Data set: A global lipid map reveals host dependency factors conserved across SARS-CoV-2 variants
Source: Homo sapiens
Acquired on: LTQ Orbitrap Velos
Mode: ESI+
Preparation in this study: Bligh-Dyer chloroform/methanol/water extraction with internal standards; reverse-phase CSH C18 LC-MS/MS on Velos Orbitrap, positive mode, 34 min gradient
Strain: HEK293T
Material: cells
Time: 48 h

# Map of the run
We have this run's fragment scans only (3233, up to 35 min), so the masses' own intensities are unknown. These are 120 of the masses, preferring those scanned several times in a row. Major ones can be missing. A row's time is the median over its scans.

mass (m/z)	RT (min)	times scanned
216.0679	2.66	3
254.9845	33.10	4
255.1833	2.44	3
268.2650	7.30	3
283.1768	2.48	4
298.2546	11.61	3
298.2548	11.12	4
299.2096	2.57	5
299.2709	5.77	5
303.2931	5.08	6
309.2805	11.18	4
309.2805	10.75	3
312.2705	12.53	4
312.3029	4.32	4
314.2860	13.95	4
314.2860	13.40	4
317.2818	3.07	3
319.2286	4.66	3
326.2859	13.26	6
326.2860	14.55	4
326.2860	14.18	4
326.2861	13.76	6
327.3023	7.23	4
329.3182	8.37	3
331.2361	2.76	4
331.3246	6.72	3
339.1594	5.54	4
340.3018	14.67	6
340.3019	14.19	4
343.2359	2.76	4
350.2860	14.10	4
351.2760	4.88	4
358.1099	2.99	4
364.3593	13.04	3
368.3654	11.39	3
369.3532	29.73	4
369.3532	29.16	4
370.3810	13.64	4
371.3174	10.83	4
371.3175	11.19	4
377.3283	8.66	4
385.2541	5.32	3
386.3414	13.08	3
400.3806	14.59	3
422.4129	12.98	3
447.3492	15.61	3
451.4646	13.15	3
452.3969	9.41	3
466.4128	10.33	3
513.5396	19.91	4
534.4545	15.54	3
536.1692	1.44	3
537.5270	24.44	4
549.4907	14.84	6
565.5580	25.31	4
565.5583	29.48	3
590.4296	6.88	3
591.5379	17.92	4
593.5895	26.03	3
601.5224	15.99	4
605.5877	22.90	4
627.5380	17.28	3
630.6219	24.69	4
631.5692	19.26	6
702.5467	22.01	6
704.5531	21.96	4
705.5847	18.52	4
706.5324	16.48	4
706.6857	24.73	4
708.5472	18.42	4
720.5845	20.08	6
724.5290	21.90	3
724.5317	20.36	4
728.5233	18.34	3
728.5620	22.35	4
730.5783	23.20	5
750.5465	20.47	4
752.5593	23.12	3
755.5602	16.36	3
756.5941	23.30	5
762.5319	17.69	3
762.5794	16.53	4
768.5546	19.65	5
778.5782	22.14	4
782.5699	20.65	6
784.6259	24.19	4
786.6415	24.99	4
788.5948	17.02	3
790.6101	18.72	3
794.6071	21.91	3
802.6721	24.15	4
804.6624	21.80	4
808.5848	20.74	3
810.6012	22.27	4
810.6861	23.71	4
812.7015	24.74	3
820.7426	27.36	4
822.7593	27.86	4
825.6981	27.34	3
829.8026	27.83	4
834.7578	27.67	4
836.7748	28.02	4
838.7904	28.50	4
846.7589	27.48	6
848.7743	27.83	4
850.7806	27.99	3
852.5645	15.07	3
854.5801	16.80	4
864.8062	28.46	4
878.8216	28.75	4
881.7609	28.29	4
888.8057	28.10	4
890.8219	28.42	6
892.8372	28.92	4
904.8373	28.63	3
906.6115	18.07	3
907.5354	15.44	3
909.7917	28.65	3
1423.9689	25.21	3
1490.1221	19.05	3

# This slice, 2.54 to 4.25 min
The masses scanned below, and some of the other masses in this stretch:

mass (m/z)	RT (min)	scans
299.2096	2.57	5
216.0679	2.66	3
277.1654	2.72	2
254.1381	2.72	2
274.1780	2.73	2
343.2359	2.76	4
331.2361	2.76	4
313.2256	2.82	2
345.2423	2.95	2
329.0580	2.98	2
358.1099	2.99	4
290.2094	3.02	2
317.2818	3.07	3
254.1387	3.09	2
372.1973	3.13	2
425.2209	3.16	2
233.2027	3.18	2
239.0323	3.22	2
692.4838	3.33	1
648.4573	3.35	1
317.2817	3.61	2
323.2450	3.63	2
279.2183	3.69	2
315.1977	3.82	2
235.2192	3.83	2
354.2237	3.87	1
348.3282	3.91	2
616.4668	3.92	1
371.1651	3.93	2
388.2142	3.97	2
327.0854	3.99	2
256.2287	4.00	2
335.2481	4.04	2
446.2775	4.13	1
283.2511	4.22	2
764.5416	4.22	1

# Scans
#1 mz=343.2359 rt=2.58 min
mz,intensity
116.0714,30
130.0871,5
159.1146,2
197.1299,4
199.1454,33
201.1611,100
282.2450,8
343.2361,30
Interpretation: Candidate ion formulas, none certain: C16H31N4O4+ 0.77. Top candidate: [M+H]+ of C16H30N4O4. Under C16H31N4O4+: fragment formulas: 201.1611 C10H21N2O2+, 199.1454 C10H19N2O2+, 197.1299 C10H17N2O2+, 130.0871 C6H12NO2+, 116.0714 C5H10NO2+. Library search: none.

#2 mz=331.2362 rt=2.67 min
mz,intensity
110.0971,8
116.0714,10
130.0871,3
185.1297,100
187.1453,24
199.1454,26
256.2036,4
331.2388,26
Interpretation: By mass alone: 116.0714 C5H10NO2+, 110.0971 C7H12N+. Candidate ion formulas, none certain: C15H31N4O4+ 0.21. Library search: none.

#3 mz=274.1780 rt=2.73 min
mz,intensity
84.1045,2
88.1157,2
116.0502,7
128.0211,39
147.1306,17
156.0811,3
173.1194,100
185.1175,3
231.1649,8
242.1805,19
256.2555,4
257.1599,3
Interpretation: Tentative composition C12H24N3O4+. This scan alone may not settle the call. Much of the strong signal is not assigned to this ion.

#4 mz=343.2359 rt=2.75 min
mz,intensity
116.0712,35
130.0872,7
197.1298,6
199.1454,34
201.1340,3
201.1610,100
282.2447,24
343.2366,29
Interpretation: By mass alone: 130.0872 C6H12NO2+, 116.0712 C5H10NO2+. Candidate ion formulas, none certain: C16H31N4O4+ 0.78. Top candidate: [M+H]+ of C16H30N4O4. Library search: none.

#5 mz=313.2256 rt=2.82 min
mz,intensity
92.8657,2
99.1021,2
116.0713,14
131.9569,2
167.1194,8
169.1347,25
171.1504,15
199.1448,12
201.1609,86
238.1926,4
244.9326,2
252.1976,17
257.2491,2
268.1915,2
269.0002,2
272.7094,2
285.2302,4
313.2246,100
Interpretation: By mass alone: 171.1504 C9H19N2O+, 169.1347 C9H17N2O+, 167.1194 C9H15N2O+, 116.0713 C5H10NO2+. Candidate ion formulas, none certain: C15H29N4O3+ 0.14. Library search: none.

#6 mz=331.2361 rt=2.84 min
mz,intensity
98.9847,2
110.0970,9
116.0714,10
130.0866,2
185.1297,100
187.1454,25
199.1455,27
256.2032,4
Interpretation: By mass alone: 116.0714 C5H10NO2+, 110.0970 C7H12N+. Candidate ion formulas, none certain: C15H31N4O4+ 0.24. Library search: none.

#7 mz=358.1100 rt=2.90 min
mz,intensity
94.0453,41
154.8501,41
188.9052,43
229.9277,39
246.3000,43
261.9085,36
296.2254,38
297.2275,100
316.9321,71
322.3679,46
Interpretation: Tentative composition C16H22Cl2N3O2+.

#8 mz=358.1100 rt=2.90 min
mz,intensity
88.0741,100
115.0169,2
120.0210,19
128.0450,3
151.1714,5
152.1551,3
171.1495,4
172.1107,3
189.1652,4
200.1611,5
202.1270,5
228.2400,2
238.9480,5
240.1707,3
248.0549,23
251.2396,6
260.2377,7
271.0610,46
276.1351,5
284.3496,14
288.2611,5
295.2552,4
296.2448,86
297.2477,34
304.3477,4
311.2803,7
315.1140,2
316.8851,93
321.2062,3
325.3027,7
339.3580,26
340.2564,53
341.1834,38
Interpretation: Tentative composition C16H22Cl2N3O2+. This scan alone may not settle the call. Much of the strong signal is not assigned to this ion.

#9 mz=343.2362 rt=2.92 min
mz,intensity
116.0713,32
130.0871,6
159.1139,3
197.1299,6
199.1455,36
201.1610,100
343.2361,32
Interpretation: By mass alone: 130.0871 C6H12NO2+, 116.0713 C5H10NO2+. Candidate ion formulas, none certain: C16H31N4O4+ 0.47. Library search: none.

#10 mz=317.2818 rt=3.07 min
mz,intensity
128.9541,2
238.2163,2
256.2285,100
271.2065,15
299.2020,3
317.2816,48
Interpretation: Tentative composition C17H37N2O3+. This ion alone may not settle the call. (p = 0.61)

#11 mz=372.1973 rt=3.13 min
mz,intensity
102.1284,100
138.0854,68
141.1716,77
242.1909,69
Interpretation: Tentative composition C17H30N3O4S+.

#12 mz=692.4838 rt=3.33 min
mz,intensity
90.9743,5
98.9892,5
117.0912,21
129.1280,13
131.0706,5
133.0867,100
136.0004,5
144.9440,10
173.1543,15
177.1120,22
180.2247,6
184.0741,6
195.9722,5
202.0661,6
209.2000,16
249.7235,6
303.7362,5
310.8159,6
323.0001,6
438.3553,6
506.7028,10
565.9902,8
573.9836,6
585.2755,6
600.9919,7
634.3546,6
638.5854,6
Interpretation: By mass alone: 133.0867 C6H13O3+, 129.1280 C8H17O+. No formula scored well. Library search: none.

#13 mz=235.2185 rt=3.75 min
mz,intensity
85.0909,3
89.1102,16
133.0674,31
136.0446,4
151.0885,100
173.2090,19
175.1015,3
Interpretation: Tentative composition C15H27N2+. This scan alone may not settle the call. Much of the strong signal is not assigned to this ion.

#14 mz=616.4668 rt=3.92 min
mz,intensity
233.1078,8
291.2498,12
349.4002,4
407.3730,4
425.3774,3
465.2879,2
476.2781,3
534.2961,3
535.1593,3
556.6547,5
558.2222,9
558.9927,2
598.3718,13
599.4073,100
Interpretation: Composition C30H66NO11+; not identified further. This scan alone may not settle the call. Much of the strong signal is not assigned to this ion.

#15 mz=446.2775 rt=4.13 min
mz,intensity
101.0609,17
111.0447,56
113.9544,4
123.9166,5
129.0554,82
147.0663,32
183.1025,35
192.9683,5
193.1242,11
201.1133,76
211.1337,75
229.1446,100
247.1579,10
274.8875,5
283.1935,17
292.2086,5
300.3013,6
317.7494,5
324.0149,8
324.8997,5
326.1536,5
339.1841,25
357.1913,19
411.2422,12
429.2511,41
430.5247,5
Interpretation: Neutral losses: NH3 to 429.2511. Ion C22H40NO8+, likely [M+NH4]+ of C22H36O8; structure open. (p = 0.88).
Possible structures for C22H36O8 [M+NH4]+ (probability):
0.09 O=C1CCCCC(=O)OCCCCOC(=O)CCCCC(=O)OCCCCCCO1 (in silico)
0.04 CC1(C)COC(=O)CCCCC(=O)OCC(C)(C)COC(=O)CCCCC(=O)OC1
0.03 O=C1CCCCCCC(=O)OCCCCOC(=O)CCCCC(=O)OCCCCO1 (in silico)
0.84 not listed

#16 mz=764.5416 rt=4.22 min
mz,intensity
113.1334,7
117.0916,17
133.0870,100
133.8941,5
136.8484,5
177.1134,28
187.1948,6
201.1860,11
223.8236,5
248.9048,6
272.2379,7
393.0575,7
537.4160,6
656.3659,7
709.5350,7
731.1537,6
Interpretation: By mass alone: 133.0870 C6H13O3+, 117.0916 C6H13O2+, 113.1334 C8H17+. No formula scored well. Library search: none.

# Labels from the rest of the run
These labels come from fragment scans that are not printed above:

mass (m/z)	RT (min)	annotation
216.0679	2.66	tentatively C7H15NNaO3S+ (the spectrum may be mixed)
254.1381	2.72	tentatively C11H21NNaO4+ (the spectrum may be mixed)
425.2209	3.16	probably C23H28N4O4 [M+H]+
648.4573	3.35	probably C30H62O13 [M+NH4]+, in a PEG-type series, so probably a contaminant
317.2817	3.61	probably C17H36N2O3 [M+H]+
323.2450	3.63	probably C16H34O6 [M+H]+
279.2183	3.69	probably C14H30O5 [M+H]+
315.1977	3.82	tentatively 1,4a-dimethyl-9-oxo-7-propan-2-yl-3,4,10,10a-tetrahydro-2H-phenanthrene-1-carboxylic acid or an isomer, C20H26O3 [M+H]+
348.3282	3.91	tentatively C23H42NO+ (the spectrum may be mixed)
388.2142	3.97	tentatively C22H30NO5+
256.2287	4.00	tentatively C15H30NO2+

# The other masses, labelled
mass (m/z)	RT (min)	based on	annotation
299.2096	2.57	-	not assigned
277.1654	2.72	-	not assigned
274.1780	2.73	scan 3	tentatively C12H24N3O4+ (the spectrum may be mixed)
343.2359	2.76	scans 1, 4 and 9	not assigned
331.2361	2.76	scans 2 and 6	not assigned
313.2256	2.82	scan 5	not assigned
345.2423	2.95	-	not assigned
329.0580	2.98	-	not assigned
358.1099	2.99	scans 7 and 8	tentatively C16H22Cl2N3O2+
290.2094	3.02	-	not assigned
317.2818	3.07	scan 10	tentatively C17H37N2O3+
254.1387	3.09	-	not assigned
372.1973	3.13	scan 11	tentatively C17H30N3O4S+
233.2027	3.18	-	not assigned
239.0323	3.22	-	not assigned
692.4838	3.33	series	probably an ethoxylated polymer, in a series 44.026 Da apart in neutral mass
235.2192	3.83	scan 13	tentatively C15H27N2+ (the spectrum may be mixed)
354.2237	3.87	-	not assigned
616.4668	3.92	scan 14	probably C30H66NO11+ (the spectrum may be mixed)
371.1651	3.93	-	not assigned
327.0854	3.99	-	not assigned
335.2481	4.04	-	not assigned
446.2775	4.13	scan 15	probably C22H36O8 [M+NH4]+
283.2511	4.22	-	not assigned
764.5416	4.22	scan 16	not assigned